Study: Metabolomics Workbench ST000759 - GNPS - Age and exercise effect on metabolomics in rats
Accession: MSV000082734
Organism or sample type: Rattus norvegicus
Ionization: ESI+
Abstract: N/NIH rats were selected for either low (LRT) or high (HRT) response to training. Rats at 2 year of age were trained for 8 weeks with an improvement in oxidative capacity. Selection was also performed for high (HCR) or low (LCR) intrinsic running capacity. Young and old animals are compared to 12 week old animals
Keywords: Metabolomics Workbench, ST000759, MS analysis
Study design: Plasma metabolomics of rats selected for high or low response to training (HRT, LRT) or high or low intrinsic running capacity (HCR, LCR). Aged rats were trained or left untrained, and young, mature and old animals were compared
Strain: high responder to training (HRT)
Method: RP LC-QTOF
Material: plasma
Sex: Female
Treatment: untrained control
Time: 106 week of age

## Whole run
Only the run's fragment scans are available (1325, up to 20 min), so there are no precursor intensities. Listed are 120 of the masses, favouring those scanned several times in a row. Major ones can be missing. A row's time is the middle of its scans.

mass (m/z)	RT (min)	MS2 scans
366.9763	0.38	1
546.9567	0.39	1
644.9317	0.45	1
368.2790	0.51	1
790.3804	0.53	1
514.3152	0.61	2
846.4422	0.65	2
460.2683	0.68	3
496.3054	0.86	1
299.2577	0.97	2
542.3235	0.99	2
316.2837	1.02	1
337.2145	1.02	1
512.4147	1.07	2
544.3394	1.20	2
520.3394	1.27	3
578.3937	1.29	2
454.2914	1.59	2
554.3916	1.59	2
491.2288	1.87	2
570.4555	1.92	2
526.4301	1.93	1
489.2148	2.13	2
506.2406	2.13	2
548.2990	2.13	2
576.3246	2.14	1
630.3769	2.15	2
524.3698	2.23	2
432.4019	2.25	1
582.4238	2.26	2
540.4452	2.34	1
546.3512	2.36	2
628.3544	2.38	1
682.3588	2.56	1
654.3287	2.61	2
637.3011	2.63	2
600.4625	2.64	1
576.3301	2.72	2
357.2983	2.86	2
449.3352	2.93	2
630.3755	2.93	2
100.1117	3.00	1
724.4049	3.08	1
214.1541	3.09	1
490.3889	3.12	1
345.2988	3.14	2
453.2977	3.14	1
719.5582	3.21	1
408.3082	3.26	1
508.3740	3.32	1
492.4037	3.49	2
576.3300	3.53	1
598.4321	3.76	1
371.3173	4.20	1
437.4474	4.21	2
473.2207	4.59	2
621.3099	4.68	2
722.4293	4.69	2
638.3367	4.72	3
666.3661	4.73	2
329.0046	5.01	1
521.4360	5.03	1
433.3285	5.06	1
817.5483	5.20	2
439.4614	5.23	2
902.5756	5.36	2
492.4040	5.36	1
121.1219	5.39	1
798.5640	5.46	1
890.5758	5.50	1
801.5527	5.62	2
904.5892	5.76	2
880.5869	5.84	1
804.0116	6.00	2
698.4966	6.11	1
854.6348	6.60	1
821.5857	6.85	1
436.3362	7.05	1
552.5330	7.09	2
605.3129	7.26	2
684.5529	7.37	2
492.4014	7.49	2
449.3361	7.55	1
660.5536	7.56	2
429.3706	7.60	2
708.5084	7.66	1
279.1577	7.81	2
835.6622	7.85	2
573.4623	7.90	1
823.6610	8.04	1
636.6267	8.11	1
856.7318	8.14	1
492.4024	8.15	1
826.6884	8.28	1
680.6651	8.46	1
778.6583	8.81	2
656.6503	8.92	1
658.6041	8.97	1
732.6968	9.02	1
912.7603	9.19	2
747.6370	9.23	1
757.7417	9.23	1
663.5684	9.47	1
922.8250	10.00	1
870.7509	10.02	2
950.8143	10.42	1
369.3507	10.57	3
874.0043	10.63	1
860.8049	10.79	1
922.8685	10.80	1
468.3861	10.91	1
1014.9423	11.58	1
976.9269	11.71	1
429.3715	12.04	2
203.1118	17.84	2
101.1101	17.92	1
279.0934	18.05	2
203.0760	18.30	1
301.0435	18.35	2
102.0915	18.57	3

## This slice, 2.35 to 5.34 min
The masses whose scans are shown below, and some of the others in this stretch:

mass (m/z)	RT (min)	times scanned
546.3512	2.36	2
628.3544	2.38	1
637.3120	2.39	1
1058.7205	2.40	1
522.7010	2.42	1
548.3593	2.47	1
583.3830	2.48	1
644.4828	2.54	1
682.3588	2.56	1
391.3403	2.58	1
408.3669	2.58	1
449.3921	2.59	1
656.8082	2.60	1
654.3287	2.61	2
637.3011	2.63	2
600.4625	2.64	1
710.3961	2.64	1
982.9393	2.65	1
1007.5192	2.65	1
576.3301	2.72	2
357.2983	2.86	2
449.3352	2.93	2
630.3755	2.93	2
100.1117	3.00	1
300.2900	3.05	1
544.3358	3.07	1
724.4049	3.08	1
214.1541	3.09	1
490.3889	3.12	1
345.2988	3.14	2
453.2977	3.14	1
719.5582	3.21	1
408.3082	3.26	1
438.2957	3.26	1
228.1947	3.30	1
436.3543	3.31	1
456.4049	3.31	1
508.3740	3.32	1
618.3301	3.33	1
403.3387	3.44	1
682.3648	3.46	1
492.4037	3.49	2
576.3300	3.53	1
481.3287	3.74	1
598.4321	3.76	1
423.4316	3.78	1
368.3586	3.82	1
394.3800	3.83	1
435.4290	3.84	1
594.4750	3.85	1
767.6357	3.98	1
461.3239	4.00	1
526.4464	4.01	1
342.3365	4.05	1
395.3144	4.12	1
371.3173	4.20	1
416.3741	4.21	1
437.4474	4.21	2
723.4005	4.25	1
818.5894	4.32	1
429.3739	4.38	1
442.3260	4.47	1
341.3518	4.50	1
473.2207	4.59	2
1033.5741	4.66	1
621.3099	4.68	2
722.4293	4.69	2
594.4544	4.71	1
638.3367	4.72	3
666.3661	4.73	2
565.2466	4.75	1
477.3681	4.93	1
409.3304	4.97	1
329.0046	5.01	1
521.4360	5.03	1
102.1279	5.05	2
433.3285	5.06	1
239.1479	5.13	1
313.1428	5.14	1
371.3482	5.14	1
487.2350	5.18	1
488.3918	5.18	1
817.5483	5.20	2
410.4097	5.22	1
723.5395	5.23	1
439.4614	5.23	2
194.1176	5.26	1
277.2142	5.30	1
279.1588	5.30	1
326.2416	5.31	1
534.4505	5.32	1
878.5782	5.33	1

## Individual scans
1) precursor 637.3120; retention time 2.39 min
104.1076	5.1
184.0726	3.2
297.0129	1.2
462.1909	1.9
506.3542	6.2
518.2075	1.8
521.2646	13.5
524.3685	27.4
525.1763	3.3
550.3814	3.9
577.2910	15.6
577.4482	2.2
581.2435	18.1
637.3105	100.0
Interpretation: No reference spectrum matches. No confident formula. Neutral losses: C2H4O2 to 577.2910. Fragments with one fitting formula: 104.1076 C5H14NO+. Often a marker: 104.1076 (choline); isomers are possible.

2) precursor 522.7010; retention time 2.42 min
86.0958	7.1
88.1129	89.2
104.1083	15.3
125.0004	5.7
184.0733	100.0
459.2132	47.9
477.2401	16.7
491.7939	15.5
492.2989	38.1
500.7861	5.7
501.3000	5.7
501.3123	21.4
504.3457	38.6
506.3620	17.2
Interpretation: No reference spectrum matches. No confident formula. Fragments with one fitting formula: 88.1129 C5H14N+, 86.0958 C5H12N+.

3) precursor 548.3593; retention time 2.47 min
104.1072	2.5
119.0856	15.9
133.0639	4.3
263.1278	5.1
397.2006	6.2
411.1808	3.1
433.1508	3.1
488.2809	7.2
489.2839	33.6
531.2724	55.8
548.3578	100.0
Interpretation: Best ion formula, uncertain: C26H54NNaO7P+. What was isolated is the M+2 isotope of that ion.

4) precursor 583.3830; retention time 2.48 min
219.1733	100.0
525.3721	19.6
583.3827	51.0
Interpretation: Best ion formula, uncertain: C33H51N4O5+. Estimated probability 0.57.
Structure candidates for C33H47N3O5 [M+NH4]+, most likely first: CC(C)(C)c1cc(Cn2c(=O)[nH]c(=O)n(Cc3cc(C(C)(C)C)c(O)c(C(C)(C)C)c3)c2=O)cc(C(C)(C)C)c1O 0.46; other 0.54
Annotated peaks: 525.3721 C32H49N2O4+ loss of CH2N2O; 583.3827 precursor

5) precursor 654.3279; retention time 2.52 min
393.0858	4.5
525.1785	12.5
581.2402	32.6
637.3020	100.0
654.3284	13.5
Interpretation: Best ion formula, uncertain: C33H54NO8P2+.

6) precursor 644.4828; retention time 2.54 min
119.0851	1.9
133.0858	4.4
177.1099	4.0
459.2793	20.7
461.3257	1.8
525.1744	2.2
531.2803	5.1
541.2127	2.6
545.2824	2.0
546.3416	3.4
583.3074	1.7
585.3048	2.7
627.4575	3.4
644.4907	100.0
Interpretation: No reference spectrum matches. No confident formula. Neutral losses: NH3 to 627.4575. Fragments with one fitting formula: 119.0851 C9H11+.

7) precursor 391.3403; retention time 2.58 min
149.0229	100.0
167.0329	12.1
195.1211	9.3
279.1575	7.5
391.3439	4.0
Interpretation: The ion is C22H47O5+. This ion alone may not settle the call.

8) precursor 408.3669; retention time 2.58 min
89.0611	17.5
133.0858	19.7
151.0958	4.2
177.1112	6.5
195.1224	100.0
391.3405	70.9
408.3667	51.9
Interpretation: [M+NH4]+ of C22H46O5; a weak lead is 2-[2-[2-(2-tetradecoxyethoxy)ethoxy]ethoxy]ethanol, CCCCCCCCCCCCCCOCCOCCOCCOCCO or something close to it. Estimated probability 0.51. Likely class: Organooxygen compounds.
Annotated peaks: 151.0958 C6H15O4+; 195.1224 C8H19O5+; 391.3405 C22H47O5+ loss of NH3; 408.3667 precursor

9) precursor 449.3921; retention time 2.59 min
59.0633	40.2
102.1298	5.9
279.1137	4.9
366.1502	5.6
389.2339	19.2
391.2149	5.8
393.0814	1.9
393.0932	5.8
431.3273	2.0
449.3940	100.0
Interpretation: Best ion formula, uncertain: C24H53N2O5+. This ion alone may not settle the call.

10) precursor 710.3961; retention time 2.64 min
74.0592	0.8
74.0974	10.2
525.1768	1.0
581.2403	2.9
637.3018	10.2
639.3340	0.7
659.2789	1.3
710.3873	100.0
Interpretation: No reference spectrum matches. No confident formula. Fragments with one fitting formula: 74.0974 C4H12N+, 74.0592 C3H8NO+.

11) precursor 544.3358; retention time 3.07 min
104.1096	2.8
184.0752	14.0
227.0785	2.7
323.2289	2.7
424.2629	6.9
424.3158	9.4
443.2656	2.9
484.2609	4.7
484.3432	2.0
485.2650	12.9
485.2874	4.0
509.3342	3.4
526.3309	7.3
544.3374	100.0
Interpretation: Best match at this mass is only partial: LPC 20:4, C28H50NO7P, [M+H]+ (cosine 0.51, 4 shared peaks). No confident formula. Neutral losses: C3H9N to 485.2650.

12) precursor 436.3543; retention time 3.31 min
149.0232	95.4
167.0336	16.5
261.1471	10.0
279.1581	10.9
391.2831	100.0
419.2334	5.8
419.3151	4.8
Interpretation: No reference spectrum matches. Tentative formulas, best first: C23H51NO4P+ 0.12.

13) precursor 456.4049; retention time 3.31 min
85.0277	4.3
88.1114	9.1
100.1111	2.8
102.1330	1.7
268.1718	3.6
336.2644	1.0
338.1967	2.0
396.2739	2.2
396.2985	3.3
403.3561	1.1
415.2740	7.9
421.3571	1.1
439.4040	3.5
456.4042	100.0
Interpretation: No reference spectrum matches. No confident formula. Fragments with one fitting formula: 88.1114 C5H14N+, 85.0277 C4H5O2+.

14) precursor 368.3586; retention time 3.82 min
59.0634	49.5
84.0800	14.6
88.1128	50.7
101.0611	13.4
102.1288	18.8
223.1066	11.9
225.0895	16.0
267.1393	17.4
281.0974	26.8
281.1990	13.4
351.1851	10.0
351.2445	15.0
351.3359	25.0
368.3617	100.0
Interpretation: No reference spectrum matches. No confident formula. Fragments with one fitting formula: 102.1288 C6H16N+, 88.1128 C5H14N+, 84.0800 C5H10N+. Often a marker: 84.0800 (lysine or pipecolate immonium); isomers are possible.

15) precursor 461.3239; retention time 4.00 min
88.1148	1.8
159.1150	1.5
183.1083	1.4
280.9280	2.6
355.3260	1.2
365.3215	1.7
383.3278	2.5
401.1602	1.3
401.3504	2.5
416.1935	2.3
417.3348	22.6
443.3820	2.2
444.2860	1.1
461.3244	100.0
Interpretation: Best ion formula, uncertain: C26H46NaO5+. This ion alone may not settle the call. Estimated probability 0.60.
Annotated peaks: 383.3278 C25H44NaO+ loss of CH2O4; 417.3348 C25H46NaO3+ loss of CO2; 461.3244 precursor

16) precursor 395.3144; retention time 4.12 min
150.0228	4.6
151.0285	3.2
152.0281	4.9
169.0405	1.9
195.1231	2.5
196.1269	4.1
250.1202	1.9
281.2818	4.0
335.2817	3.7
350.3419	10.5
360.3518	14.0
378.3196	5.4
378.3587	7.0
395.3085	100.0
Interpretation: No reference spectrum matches. No confident formula.

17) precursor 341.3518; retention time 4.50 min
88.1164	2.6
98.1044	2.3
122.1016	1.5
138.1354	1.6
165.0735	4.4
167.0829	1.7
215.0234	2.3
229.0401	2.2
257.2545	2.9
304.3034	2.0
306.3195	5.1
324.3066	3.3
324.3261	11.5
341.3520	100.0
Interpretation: Best ion formula, uncertain: C21H45N2O+.

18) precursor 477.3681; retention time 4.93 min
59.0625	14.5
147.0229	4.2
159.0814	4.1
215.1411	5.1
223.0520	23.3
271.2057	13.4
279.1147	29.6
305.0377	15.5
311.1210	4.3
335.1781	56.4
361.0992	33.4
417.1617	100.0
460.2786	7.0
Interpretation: Best ion formula, uncertain: C28H49N2O4+. This ion alone may not settle the call. Some main peaks are unassigned, so the spectrum may be mixed.

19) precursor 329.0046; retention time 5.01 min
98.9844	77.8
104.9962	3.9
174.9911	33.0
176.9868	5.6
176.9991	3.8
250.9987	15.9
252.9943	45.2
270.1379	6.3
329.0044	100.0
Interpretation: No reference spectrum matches. Tentative formulas, best first: C9H12N2NaO6P2+ 0.12.

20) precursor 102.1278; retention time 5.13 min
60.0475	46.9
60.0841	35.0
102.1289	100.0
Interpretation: Best ion formula, uncertain: C6H16N+.

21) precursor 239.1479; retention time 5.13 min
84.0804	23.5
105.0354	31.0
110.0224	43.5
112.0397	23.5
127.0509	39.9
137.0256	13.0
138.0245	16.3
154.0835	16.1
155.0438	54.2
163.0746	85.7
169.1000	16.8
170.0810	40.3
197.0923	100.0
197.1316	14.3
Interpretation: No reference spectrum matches. No confident formula. Fragments with one fitting formula: 84.0804 C5H10N+. Often a marker: 84.0804 (lysine or pipecolate immonium); isomers are possible.

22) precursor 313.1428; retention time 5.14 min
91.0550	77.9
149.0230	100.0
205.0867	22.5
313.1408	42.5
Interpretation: [M+H]+ of C19H20O4; probably Benzyl butyl phthalate, CCCCOC(=O)c1ccccc1C(=O)OCc1ccccc1 or a near isomer. Estimated probability 0.81. Likely class: Benzene and substituted derivatives.
Structure candidates for C19H20O4 [M+H]+, most likely first: Benzyl butyl phthalate, CCCCOC(=O)c1ccccc1C(=O)OCc1ccccc1 0.45; other 0.55
Annotated peaks: 91.0550 C7H7+; 149.0230 C8H5O3+; 205.0867 C12H13O3+; 313.1408 precursor

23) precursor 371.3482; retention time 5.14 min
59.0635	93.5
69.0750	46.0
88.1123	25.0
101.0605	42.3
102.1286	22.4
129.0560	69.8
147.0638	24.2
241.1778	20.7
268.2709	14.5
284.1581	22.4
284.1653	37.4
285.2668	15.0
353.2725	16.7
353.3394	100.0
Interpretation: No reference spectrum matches. No confident formula. Neutral losses: H2O to 353.3394. Fragments with one fitting formula: 102.1286 C6H16N+, 101.0605 C5H9O2+, 88.1123 C5H14N+.

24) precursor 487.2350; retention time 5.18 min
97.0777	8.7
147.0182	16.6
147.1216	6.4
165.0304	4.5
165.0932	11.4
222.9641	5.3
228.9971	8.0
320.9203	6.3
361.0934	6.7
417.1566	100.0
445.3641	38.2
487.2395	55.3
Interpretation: Best ion formula, uncertain: C24H41O6P2+. A better scan would help confirm this.

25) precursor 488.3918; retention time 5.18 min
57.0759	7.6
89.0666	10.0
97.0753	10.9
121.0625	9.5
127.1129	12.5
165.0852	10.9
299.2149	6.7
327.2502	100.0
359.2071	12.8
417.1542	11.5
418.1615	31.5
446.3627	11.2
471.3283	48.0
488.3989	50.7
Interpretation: The ion is C27H54NO6+. A better scan would help confirm this.

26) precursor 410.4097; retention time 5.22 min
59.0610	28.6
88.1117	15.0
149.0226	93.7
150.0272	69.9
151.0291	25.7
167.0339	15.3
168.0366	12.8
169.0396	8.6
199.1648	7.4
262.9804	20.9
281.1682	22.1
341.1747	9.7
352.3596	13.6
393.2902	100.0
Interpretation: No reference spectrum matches. No confident formula. Fragments with one fitting formula: 88.1117 C5H14N+, 59.0610 C2H7N2+.

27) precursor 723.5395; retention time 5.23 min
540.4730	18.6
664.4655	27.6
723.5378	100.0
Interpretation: Tentatively the lipid SM 34:2;O2 (C39H77N2O6P, [M+Na]+). Estimated probability 0.56.
Annotated peaks: 664.4655 C36H68NNaO6P+ loss of C3H9N; 723.5378 precursor

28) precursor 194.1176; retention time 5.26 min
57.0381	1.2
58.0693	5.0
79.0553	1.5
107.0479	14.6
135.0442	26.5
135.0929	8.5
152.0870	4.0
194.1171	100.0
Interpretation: Best ion formula, uncertain: C11H16NO2+. This spectrum alone may not be enough to confirm it.

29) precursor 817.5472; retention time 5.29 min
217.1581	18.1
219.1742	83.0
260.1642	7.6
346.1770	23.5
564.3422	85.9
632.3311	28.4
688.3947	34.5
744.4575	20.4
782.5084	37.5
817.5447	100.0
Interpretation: C48H73N4O7+; most likely C48H69N3O7 as [M+NH4]+. No structure assigned. Estimated probability 0.74. Likely class: Benzene and substituted derivatives.
Structure candidates for C48H69N3O7 [M+NH4]+, most likely first: CC(C)(C)c1cc(Cn2c(=O)n(Cc3cc(C(C)(C)C)c(O)c(C(C)(C)C)c3)c(=O)n(C(O)c3cc(C(C)(C)C)c(O)c(C(C)(C)C)c3)c2=O)cc(C(C)(C)C)c1O (in silico) 0.12; CC(C)(C)c1cc(Cn2c(=O)n(Cc3cc(C(C)(C)C)c(O)c(C(C)(C)C)c3)c(=O)n(Cc3cc(C(C)(C)C)c(O)c(C(C)(C)CO)c3)c2=O)cc(C(C)(C)C)c1O (in silico) 0.04; other 0.84
Annotated peaks: 217.1581 C15H21O+; 219.1742 C15H23O+; 260.1642 C16H22NO2+; 346.1770 C18H24N3O4+; 564.3422 C33H46N3O5+; 632.3311 C36H46N3O7+; 688.3947 C40H54N3O7+; 744.4575 C44H62N3O7+ loss of C4H11N; 782.5084 C48H68N3O6+ loss of H2O + NH3; 817.5447 precursor

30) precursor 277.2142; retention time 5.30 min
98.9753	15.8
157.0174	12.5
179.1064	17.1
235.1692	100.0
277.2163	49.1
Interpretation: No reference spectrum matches. Tentative formulas, best first: C18H29O2+ 0.27. Neutral losses: C3H6 to 235.1692.

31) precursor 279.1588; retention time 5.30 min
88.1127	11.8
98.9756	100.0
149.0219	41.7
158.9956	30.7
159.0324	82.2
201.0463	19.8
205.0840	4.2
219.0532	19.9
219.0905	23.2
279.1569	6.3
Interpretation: Likely calcium adduct ion: CaC10H27N2O4+. Estimated probability 0.73.

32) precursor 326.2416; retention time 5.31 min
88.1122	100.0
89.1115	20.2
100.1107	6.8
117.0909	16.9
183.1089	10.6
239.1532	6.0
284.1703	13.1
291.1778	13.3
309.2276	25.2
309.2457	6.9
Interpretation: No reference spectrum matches. Tentative formulas, best first: C17H32N3O3+ 0.11. Fragments with one fitting formula: 88.1122 C5H14N+.

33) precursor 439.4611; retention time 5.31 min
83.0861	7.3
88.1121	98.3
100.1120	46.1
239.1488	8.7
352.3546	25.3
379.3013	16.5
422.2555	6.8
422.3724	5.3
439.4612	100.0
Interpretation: Best ion formula, uncertain: C28H59N2O+. A better scan would help confirm this. Estimated probability 0.85.
Annotated peaks: 83.0861 C6H11+; 88.1121 C5H14N+; 100.1120 C6H14N+; 439.4612 precursor

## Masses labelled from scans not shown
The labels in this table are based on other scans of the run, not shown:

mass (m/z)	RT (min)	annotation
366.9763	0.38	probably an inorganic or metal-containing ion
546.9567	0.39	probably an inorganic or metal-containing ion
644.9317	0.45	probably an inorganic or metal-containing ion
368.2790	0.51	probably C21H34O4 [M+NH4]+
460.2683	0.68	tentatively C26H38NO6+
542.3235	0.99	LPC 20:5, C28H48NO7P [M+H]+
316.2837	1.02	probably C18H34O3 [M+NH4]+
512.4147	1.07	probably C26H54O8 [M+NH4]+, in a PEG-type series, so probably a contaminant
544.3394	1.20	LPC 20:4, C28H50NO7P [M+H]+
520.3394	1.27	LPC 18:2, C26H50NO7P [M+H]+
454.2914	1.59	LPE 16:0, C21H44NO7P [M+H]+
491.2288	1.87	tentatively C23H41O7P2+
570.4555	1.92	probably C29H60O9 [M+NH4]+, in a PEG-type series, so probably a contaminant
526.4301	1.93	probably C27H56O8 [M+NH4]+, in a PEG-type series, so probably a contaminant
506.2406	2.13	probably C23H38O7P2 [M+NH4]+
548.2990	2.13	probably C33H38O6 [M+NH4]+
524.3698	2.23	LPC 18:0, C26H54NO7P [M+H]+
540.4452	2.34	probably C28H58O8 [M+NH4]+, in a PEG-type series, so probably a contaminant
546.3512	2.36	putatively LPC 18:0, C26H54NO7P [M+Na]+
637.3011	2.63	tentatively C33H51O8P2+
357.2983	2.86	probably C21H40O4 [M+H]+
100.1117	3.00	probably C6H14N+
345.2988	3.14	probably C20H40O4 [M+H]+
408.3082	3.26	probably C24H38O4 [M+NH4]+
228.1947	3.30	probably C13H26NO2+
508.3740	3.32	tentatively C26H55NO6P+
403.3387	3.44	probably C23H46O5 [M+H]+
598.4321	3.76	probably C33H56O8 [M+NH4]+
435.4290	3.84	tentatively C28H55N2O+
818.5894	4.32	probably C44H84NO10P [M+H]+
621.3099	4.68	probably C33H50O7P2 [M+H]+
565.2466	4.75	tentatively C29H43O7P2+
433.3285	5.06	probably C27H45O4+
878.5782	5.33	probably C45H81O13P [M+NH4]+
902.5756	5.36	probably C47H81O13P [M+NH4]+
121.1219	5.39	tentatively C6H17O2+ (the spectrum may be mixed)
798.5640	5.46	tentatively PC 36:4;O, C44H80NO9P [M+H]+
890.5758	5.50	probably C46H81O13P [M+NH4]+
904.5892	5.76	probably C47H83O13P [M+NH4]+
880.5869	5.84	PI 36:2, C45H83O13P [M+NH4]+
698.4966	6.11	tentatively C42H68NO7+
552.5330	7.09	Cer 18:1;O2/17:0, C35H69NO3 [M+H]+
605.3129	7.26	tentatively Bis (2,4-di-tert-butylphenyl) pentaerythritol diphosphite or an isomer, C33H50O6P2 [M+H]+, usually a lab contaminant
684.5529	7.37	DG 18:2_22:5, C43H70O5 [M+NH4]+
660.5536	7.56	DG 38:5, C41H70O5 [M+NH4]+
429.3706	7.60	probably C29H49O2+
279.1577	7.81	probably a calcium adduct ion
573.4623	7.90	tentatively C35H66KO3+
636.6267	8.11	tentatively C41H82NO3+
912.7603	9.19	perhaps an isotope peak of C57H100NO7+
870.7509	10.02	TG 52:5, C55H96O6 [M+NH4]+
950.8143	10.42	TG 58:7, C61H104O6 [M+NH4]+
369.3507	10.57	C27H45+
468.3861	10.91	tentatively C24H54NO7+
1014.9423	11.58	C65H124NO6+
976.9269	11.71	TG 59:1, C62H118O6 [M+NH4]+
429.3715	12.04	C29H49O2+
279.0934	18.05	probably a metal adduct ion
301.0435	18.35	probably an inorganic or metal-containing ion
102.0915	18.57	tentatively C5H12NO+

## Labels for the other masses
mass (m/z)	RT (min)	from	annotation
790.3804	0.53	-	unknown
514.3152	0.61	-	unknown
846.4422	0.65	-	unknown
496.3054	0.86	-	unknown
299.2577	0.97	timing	probably [M+H]+ of the molecule that gives 316.2837 (C18H34O3)
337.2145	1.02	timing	probably [M+K]+ of the molecule that gives 316.2837 (C18H34O3)
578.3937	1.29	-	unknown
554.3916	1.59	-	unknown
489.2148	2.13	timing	probably [M+H]+ of the molecule that gives 506.2406 (C23H38O7P2)
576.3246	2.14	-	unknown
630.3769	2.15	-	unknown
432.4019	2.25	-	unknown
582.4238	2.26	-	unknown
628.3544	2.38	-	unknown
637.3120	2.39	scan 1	unknown
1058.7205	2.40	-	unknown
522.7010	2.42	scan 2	unknown
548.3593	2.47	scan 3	perhaps an isotope peak of C26H54NNaO7P+
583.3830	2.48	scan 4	tentatively C33H51N4O5+
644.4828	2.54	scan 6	unknown
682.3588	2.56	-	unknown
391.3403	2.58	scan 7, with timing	probably [M+H]+ of the molecule that gives 408.3669 (C22H46O5), usually a lab contaminant
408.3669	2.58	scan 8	tentatively 2-[2-[2-(2-tetradecoxyethoxy)ethoxy]ethoxy]ethanol or an isomer, C22H46O5 [M+NH4]+, usually a lab contaminant
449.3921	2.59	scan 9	tentatively C24H53N2O5+
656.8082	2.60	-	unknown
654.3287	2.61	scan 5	tentatively C33H54NO8P2+
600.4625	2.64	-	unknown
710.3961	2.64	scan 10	unknown
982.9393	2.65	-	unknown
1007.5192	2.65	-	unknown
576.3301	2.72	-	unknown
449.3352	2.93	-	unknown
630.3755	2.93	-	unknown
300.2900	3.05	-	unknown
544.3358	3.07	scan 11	unknown
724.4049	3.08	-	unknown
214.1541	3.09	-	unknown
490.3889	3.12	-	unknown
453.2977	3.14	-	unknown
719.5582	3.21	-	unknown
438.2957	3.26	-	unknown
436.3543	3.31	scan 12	unknown
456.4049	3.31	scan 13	unknown
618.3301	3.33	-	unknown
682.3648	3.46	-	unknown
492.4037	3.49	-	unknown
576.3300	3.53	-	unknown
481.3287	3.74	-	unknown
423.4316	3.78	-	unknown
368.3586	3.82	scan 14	unknown
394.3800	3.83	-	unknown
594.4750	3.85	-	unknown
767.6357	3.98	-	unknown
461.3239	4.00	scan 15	tentatively C26H46NaO5+
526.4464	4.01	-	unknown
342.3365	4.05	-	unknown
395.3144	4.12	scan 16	unknown
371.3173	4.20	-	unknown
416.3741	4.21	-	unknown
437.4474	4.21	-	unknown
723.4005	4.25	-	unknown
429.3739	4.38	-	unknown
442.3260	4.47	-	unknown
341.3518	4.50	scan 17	tentatively C21H45N2O+
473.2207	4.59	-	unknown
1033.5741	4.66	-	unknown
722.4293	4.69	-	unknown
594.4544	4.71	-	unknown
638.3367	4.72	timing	probably [M+NH4]+ of the molecule that gives 621.3099 (C33H50O7P2)
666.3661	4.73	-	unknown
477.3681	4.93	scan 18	tentatively C28H49N2O4+ (the spectrum may be mixed)
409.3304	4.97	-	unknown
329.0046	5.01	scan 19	unknown
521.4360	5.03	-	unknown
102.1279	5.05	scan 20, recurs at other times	tentatively C6H16N+ (perhaps background, or a peak's tail)
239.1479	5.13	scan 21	unknown
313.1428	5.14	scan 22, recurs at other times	likely Benzyl butyl phthalate or an isomer, C19H20O4 [M+H]+, usually a lab contaminant (perhaps background, or a peak's tail)
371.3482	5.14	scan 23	unknown
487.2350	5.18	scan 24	tentatively C24H41O6P2+
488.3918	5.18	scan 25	probably C27H54NO6+
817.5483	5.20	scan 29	probably C48H69N3O7 [M+NH4]+
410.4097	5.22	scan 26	unknown
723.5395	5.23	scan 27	tentatively SM 34:2;O2, C39H77N2O6P [M+Na]+
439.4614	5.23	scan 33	tentatively C28H59N2O+
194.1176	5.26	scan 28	tentatively C11H16NO2+
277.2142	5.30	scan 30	unknown
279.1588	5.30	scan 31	probably a calcium adduct ion
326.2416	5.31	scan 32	unknown
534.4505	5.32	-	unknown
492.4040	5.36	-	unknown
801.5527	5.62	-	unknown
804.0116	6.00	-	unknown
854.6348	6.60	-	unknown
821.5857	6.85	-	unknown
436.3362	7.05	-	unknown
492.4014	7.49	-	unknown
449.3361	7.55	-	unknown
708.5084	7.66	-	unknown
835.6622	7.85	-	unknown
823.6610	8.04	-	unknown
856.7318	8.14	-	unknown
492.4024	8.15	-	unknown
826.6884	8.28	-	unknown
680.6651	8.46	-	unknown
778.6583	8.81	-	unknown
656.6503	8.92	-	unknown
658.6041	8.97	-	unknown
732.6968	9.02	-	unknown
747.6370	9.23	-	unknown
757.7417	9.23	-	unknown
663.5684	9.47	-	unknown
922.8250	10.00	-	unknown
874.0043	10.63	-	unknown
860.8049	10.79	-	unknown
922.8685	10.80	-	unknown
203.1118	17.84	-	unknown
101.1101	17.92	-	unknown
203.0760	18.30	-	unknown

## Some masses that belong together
- At 1.02 min, 3 masses probably come from one molecule, C18H34O3: 316.2837 [M+NH4]+, 299.2577 [M+H]+ and 337.2145 [M+K]+.
- At 2.13 min, 2 masses probably come from one molecule, C23H38O7P2: 506.2406 [M+NH4]+ and 489.2148 [M+H]+.
- At 2.58 min, 2 masses probably come from one molecule, tentatively 2-[2-[2-(2-tetradecoxyethoxy)ethoxy]ethoxy]ethanol or an isomer (C22H46O5), usually a lab contaminant: 408.3669 [M+NH4]+ and 391.3403 [M+H]+.
- At 4.68 min, 2 masses probably come from one molecule, C33H50O7P2: 621.3099 [M+H]+ and 638.3367 [M+NH4]+.